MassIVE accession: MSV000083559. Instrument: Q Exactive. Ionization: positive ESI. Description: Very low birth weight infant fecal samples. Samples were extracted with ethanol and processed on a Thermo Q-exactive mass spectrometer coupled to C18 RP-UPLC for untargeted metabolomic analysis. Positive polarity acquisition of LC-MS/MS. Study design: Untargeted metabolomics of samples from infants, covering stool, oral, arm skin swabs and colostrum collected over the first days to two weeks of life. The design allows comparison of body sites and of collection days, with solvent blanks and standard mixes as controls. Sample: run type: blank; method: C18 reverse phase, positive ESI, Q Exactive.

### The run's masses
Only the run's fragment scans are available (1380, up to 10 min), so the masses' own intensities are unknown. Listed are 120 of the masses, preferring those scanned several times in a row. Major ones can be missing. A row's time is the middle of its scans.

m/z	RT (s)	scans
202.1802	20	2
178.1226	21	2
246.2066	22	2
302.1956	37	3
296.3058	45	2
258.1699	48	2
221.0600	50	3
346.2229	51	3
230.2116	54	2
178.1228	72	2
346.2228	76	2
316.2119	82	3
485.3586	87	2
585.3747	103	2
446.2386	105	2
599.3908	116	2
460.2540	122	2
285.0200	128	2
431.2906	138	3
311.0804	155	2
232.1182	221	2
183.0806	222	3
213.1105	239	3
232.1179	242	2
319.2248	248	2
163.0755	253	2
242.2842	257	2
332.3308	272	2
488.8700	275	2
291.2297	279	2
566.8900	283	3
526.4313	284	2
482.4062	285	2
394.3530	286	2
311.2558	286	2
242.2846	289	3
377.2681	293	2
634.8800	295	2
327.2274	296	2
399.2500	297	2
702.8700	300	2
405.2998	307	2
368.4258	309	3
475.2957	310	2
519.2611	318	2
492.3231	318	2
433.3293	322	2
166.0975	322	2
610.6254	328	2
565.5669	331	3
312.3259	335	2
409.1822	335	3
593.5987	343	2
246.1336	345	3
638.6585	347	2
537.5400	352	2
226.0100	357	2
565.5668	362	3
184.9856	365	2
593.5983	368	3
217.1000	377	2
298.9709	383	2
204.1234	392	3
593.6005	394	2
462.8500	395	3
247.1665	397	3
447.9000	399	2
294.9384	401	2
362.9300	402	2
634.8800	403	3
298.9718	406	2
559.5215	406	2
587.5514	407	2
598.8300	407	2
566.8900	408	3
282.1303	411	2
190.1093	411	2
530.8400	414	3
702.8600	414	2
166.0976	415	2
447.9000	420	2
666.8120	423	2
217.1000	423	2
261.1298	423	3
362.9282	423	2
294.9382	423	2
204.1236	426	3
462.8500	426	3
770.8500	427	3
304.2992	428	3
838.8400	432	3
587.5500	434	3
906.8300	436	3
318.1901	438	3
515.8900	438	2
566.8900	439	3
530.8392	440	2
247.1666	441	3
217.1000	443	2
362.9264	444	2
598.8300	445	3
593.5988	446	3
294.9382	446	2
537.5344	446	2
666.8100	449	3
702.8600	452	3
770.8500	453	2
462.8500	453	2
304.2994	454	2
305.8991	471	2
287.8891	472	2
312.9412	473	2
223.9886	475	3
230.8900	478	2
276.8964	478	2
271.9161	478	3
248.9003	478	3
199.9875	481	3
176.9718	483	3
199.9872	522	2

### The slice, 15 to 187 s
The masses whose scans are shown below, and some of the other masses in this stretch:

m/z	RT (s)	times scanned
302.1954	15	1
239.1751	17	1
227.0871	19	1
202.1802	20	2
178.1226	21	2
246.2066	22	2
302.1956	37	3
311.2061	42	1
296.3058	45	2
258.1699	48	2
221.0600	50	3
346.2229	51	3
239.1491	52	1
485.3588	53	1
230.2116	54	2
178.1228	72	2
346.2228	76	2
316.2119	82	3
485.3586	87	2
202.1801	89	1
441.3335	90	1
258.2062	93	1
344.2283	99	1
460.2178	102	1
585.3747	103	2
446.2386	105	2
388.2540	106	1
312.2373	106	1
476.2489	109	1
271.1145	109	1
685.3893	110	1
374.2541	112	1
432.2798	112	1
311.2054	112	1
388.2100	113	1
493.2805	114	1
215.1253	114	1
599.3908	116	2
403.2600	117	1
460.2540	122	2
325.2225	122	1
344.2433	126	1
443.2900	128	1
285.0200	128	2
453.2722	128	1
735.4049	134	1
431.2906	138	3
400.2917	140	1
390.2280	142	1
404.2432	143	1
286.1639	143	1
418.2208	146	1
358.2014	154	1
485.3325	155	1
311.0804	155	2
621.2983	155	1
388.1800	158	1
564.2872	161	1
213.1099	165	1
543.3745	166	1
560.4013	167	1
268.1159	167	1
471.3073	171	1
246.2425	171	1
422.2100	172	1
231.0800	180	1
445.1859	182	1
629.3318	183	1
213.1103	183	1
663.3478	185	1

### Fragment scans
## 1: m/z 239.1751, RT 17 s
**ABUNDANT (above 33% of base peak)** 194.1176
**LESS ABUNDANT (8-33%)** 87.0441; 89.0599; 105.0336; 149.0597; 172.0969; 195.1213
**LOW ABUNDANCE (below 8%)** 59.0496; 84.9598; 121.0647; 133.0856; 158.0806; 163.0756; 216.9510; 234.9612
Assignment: Ion formula probably C13H23N2O2+. This spectrum alone may not be enough to confirm it.
Peaks:
  194.1176: C11H16NO2+ (C2H7N lost)
  121.0647: C8H9O+ (C5H14N2O lost)
  105.0336: C7H5O+
  87.0441: C4H7O2+ (C9H16N2 lost)
  59.0496: C3H7O+ (C10H16N2O lost)
Possible structures for C13H22N2O2 [M+H]+ (probability):
  CN(C)Cc1cc(CO)cc(CN(C)C)c1O (in silico) 5%
  2,6-bis[(dimethylamino)methyl]-4-methoxyphenol, COc1cc(CN(C)C)c(O)c(CN(C)C)c1 4%
  CN(C)Cc1cc(CO)c(O)c(CN(C)C)c1 (in silico) 3%
  none of these 88%

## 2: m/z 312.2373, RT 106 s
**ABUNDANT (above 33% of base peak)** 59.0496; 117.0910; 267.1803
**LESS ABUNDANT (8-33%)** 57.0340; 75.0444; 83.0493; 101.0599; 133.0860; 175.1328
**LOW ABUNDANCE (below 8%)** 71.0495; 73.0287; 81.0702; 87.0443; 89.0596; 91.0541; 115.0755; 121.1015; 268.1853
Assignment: Ion formula probably C14H34NO6+. This spectrum alone may not be enough to confirm it.
Peaks:
  267.1803: C12H27O6+ (C2H7N lost)
  133.0860: C6H13O3+
  121.1015: C9H13+
  117.0910: C6H13O2+
  115.0755: C6H11O2+
  101.0599: C5H9O2+
  91.0541: C7H7+
  89.0596: C4H9O2+
  87.0443: C4H7O2+
  83.0493: C5H7O+
  81.0702: C6H9+
  75.0444: C3H7O2+
  73.0287: C3H5O2+
  71.0495: C4H7O+
  59.0496: C3H7O+
  57.0340: C3H5O+

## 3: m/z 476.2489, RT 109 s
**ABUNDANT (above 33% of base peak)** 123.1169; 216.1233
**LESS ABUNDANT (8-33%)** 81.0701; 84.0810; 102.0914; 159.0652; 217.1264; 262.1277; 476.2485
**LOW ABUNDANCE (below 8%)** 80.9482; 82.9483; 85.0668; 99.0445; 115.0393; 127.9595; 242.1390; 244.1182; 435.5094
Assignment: Fragments with one fitting formula: 123.1169 C9H15+, 84.0810 C5H10N+, 81.0701 C6H9+. Tentative formulas, best first: C22H38NO10+ 0.50; C26H38NO5S+ 0.09.

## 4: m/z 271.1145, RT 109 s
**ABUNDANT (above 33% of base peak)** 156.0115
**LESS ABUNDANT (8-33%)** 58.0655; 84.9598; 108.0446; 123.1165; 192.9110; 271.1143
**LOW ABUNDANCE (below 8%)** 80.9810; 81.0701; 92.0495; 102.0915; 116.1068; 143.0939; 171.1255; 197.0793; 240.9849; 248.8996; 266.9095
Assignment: Ion formula probably C11H20NaO6+. This scan alone may not settle the call. Some main peaks are unassigned, so the spectrum may be mixed.

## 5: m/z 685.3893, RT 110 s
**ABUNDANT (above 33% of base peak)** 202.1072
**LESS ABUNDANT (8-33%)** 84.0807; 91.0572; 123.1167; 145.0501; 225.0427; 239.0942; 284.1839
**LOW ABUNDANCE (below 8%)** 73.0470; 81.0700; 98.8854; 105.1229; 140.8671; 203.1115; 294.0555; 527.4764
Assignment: Ion formula probably C34H57N2O12+.
Peaks:
  284.1839: C15H26NO4+
  239.0942: C15H13NO2+•
  225.0427: C13H7NO3+•
  202.1072: C9H16NO4+
  145.0501: C6H9O4+
  123.1167: C9H15+
  84.0807: C5H10N+
  81.0700: C6H9+
Possible structures for C34H56N2O12 [M+H]+ (probability):
  CC1(C)CC(OC(=O)CCC(=O)OC2CC(C)(C)N(CCOC(=O)CCC(=O)O)C(C)(C)C2)CC(C)(C)N1CCOC(=O)CCC(=O)O (in silico) 19%
  none of these 81%

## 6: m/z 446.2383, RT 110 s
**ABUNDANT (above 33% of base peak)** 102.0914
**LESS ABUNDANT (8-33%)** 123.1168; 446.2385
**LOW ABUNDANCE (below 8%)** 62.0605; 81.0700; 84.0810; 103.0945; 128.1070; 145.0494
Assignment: Ion formula probably C21H36NO9+.
Peaks:
  446.2385: C21H36NO9+ (precursor)
  145.0494: C6H9O4+
  128.1070: C7H14NO+
  123.1168: C9H15+
  102.0914: C5H12NO+
  84.0810: C5H10N+
  81.0700: C6H9+
  62.0605: C2H8NO+
Possible structures for C21H35NO9 [M+H]+ (probability):
  CC1(C)CC(OC(=O)CCC(=O)OCCOC(=O)CCC(=O)O)CC(C)(C)N1CCO (in silico) 21%
  none of these 79%

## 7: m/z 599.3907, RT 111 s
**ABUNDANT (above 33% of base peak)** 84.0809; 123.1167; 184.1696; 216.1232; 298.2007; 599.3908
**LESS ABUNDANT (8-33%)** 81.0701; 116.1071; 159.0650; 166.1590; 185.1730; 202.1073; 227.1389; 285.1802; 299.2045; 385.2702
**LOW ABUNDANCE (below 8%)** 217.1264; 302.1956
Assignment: Ion formula probably C31H55N2O9+.
Peaks:
  599.3908: C31H55N2O9+ (precursor)
  385.2702: C20H37N2O5+
  302.1956: C15H28NO5+
  298.2007: C16H28NO4+
  285.1802: C14H25N2O4+
  227.1389: C11H19N2O3+
  216.1232: C10H18NO4+
  202.1073: C9H16NO4+
  184.1696: C11H22NO+
  166.1590: C11H20N+
  159.0650: C7H11O4+
  123.1167: C9H15+
  116.1071: C6H14NO+
  84.0809: C5H10N+
  81.0701: C6H9+

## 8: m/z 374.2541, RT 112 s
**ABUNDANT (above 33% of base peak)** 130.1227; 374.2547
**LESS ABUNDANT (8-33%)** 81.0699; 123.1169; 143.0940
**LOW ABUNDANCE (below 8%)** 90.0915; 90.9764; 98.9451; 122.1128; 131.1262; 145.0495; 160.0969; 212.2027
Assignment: Ion formula probably C19H36NO6+.
Peaks:
  374.2547: C19H36NO6+ (precursor)
  160.0969: C7H14NO3+
  130.1227: C7H16NO+
  123.1169: C9H15+
  90.0915: C4H12NO+
  81.0699: C6H9+

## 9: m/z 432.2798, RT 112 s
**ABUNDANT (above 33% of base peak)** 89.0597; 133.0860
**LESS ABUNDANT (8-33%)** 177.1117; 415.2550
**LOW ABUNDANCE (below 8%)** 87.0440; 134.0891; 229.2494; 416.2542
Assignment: [M+NH4]+ of C18H38O10, probably Nonaethylene glycol, OCCOCCOCCOCCOCCOCCOCCOCCOCCO. Likely class: Organooxygen compounds.
Peaks:
  415.2550: C18H39O10+ (NH3 lost)
  177.1117: C8H17O4+
  133.0860: C6H13O3+
  89.0597: C4H9O2+
  87.0440: C4H7O2+
Possible structures for C18H38O10 [M+NH4]+ (probability):
  Nonaethylene glycol, OCCOCCOCCOCCOCCOCCOCCOCCOCCO 87%
  none of these 13%

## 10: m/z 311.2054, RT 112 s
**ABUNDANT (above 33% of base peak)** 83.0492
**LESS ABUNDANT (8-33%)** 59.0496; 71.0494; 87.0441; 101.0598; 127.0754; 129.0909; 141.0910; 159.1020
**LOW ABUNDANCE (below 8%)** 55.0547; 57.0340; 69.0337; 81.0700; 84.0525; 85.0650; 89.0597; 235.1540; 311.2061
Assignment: Ion formula probably C14H31O7+.
Peaks:
  311.2061: C14H31O7+ (precursor)
  235.1540: C11H23O5+ (C3H8O2 lost)
  159.1020: C8H15O3+
  141.0910: C8H13O2+
  129.0909: C7H13O2+
  127.0754: C7H11O2+
  101.0598: C5H9O2+
  89.0597: C4H9O2+
  87.0441: C4H7O2+
  85.0650: C5H9O+
  83.0492: C5H7O+
  81.0700: C6H9+
  71.0494: C4H7O+
  69.0337: C4H5O+
  59.0496: C3H7O+
  57.0340: C3H5O+
  55.0547: C4H7+
Possible structures for C14H30O7 [M+H]+ (probability):
  CC(O)COCC(CO)(COCC(C)O)COCC(C)O 15%
  none of these 85%

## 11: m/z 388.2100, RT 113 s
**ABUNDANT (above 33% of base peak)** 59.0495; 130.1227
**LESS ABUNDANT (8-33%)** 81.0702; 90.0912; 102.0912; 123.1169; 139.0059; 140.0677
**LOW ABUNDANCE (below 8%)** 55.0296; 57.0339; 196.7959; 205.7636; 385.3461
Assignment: Fragments with one fitting formula: 123.1169 C9H15+, 90.0912 C4H12NO+, 81.0702 C6H9+, 59.0495 C3H7O+, 57.0339 C3H5O+, 55.0296 C2H3N2+.

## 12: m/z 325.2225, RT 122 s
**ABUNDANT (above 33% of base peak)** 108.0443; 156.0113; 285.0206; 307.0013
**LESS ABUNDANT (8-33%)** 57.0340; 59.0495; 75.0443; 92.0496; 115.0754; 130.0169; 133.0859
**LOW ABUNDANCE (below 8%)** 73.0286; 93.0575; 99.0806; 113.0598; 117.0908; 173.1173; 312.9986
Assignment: The ion is C15H33O7+. This scan alone may not settle the call. Some main peaks are unassigned, so the spectrum may be mixed.

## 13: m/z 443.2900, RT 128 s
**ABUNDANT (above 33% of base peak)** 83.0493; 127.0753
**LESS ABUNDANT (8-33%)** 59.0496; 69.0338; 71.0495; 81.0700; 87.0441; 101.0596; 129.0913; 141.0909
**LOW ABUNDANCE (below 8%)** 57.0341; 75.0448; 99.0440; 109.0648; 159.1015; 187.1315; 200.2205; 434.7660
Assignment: Fragments with one fitting formula: 87.0441 C4H7O2+, 81.0700 C6H9+, 75.0448 C3H7O2+, 71.0495 C4H7O+, 59.0496 C3H7O+, 57.0341 C3H5O+. Tentative formulas, best first: C26H39N2O4+ 0.34.

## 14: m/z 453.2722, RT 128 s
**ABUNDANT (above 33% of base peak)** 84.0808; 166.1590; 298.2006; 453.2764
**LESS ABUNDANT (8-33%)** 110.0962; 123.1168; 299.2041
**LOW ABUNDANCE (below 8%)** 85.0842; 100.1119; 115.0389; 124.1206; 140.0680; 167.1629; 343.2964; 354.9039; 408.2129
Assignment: Fragments with one fitting formula: 166.1590 C11H20N+, 123.1168 C9H15+, 110.0962 C7H12N+, 84.0808 C5H10N+.

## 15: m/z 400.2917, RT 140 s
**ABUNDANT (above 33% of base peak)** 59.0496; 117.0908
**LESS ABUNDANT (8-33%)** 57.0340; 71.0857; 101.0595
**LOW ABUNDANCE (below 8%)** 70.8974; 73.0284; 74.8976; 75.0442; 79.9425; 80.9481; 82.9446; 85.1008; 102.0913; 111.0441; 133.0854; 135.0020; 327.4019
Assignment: Fragments with one fitting formula: 85.1008 C6H13+, 75.0442 C3H7O2+, 73.0284 C3H5O2+, 71.0857 C5H11+, 59.0496 C3H7O+, 57.0340 C3H5O+.

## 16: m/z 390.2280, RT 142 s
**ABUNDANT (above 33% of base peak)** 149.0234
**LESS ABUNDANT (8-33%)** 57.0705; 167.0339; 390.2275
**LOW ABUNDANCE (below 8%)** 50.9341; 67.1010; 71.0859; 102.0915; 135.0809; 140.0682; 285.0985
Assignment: Ion formula probably C22H32NO5+.
Peaks:
  390.2275: C22H32NO5+ (precursor)
  167.0339: C8H7O4+
  149.0234: C8H5O3+
  102.0915: C5H12NO+
  71.0859: C5H11+
  57.0705: C4H9+

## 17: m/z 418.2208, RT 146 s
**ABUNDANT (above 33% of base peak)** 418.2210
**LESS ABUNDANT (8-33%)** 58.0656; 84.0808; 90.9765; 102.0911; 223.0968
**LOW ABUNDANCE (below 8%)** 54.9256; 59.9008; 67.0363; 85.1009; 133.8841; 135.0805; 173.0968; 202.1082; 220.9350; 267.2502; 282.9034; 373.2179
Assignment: Fragments with one fitting formula: 85.1009 C6H13+, 84.0808 C5H10N+, 58.0656 C3H8N+.

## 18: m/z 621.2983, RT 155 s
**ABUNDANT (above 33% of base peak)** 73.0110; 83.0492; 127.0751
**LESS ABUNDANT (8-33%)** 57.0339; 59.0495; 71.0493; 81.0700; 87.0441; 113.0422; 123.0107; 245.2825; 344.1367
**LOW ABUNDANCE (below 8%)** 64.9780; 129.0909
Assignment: Fragments with one fitting formula: 87.0441 C4H7O2+, 81.0700 C6H9+, 59.0495 C3H7O+, 57.0339 C3H5O+.

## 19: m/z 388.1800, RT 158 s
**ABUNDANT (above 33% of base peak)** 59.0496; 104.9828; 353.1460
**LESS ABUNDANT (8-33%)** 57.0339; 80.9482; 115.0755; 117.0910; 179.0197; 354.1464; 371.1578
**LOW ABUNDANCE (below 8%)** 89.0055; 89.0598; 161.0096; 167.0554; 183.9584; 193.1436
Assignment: Fragments with one fitting formula: 59.0496 C3H7O+, 57.0339 C3H5O+. Tentative formulas, best first: C14H30NO11+ 0.24.

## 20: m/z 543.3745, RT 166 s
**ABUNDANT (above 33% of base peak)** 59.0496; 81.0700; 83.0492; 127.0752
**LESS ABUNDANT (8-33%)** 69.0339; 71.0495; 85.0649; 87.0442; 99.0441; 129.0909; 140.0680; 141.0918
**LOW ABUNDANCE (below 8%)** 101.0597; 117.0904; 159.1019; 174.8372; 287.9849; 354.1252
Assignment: Ion formula probably C26H55O11+.
Peaks:
  159.1019: C8H15O3+
  141.0918: C8H13O2+
  129.0909: C7H13O2+
  127.0752: C7H11O2+
  117.0904: C6H13O2+
  101.0597: C5H9O2+
  99.0441: C5H7O2+
  87.0442: C4H7O2+
  85.0649: C5H9O+
  83.0492: C5H7O+
  81.0700: C6H9+
  71.0495: C4H7O+
  69.0339: C4H5O+
  59.0496: C3H7O+

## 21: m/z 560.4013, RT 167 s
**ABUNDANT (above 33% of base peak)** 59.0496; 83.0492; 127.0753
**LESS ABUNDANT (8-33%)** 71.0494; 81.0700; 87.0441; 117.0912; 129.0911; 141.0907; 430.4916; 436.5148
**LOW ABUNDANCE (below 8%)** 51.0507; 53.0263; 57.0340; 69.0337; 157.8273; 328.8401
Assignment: Ion formula probably C26H58NO11+. Another ion of the same compound would help confirm this.
Peaks:
  141.0907: C8H13O2+
  129.0911: C7H13O2+
  127.0753: C7H11O2+
  117.0912: C6H13O2+
  87.0441: C4H7O2+
  83.0492: C5H7O+
  81.0700: C6H9+
  71.0494: C4H7O+
  69.0337: C4H5O+
  59.0496: C3H7O+
  57.0340: C3H5O+

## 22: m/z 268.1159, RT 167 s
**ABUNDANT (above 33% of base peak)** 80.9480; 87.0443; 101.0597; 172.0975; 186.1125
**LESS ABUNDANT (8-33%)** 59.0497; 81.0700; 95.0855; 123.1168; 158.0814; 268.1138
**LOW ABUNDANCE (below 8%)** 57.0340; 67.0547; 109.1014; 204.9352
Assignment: Ion formula probably C11H19NNaO5+. Another ion of the same compound would help confirm this.
Peaks:
  268.1138: C11H19NNaO5+ (precursor)
  186.1125: C9H16NO3+ (C2H3NaO2 lost)
  172.0975: C8H14NO3+ (C3H5NaO2 lost)
  158.0814: C7H12NO3+ (C4H7NaO2 lost)
  123.1168: C9H15+ (C2H4NNaO5 lost)
  109.1014: C8H13+ (C3H6NNaO5 lost)
  101.0597: C5H9O2+ (C6H10NNaO3 lost)
  95.0855: C7H11+ (C4H8NNaO5 lost)
  87.0443: C4H7O2+ (C7H12NNaO3 lost)
  81.0700: C6H9+ (C5H10NNaO5 lost)
  67.0547: C5H7+
  59.0497: C3H7O+
  57.0340: C3H5O+

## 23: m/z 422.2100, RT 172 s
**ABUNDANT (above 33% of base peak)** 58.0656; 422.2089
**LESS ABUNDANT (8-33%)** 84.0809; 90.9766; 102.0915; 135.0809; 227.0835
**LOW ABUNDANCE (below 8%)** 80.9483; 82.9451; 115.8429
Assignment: Fragments with one fitting formula: 135.0809 C9H11O+, 84.0809 C5H10N+, 58.0656 C3H8N+. Tentative formulas, best first: C19H37NO5PS+ 0.13.

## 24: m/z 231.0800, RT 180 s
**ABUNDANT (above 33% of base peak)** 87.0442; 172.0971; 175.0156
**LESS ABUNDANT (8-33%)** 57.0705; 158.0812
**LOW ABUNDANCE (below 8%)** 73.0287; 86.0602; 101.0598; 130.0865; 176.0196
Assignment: Fragments with one fitting formula: 87.0442 C4H7O2+, 86.0602 C4H8NO+, 73.0287 C3H5O2+, 57.0705 C4H9+.

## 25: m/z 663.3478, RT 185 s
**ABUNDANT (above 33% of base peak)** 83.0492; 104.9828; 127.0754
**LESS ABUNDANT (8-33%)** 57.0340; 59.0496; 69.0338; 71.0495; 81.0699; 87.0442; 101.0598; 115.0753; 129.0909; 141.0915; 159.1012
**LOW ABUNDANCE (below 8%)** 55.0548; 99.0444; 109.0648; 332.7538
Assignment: Fragments with one fitting formula: 141.0915 C8H13O2+, 87.0442 C4H7O2+, 81.0699 C6H9+, 59.0496 C3H7O+, 57.0340 C3H5O+, 55.0548 C4H7+.

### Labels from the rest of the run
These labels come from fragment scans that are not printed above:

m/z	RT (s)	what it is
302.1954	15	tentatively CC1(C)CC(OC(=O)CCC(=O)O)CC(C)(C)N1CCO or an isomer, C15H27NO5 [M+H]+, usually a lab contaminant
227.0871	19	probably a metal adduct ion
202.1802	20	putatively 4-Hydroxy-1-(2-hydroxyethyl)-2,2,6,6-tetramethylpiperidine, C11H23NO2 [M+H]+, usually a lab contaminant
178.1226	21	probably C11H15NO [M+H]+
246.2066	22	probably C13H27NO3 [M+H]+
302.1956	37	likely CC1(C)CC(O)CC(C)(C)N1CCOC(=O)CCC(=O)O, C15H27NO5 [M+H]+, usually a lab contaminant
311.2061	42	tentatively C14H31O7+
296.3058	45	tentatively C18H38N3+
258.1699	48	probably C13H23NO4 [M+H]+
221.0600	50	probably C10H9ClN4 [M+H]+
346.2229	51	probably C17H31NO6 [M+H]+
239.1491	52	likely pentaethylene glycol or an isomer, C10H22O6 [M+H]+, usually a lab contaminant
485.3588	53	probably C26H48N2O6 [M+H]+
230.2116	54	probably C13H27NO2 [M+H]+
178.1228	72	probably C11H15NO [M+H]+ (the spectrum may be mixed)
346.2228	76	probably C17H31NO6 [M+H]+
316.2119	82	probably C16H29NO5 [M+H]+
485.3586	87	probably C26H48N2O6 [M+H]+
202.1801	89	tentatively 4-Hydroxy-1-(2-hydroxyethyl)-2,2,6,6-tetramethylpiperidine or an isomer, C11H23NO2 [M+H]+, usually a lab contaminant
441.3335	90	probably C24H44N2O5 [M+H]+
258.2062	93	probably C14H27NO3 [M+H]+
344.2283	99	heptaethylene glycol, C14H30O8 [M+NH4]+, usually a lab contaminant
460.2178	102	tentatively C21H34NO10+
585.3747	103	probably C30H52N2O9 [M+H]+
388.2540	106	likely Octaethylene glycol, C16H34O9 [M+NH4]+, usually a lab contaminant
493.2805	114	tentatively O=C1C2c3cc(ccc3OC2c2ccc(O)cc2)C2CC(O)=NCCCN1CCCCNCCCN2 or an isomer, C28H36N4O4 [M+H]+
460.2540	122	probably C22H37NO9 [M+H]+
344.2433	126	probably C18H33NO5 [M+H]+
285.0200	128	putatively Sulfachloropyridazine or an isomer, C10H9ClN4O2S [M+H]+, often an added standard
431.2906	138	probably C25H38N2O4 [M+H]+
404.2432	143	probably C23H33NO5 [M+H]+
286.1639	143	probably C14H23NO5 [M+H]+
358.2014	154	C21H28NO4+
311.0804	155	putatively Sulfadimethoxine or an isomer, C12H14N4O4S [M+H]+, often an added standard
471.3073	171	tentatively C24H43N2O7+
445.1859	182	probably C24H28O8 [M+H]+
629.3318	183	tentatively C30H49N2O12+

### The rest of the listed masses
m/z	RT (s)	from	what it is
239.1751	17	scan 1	tentatively C13H23N2O2+
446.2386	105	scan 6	tentatively C21H36NO9+
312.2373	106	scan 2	tentatively C14H34NO6+
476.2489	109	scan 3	no label
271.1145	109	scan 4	tentatively C11H20NaO6+ (the spectrum may be mixed)
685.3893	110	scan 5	tentatively C34H57N2O12+
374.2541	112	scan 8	tentatively C19H36NO6+
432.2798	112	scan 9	likely Nonaethylene glycol, C18H38O10 [M+NH4]+, usually a lab contaminant
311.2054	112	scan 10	tentatively C14H31O7+
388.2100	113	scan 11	no label
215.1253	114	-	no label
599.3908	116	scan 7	tentatively C31H55N2O9+
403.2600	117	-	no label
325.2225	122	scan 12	probably C15H33O7+ (the spectrum may be mixed)
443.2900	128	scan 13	no label
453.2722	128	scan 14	no label
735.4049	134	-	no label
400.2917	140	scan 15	no label
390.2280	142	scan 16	tentatively C22H32NO5+
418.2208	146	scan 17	no label
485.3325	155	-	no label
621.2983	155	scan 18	no label
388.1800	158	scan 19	no label
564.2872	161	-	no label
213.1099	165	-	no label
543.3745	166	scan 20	tentatively C26H55O11+
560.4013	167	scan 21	tentatively C26H58NO11+
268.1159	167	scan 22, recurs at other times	tentatively C11H19NNaO5+ (perhaps background, or a peak's tail)
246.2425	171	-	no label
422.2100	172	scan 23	no label
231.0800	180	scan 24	no label
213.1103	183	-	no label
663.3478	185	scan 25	no label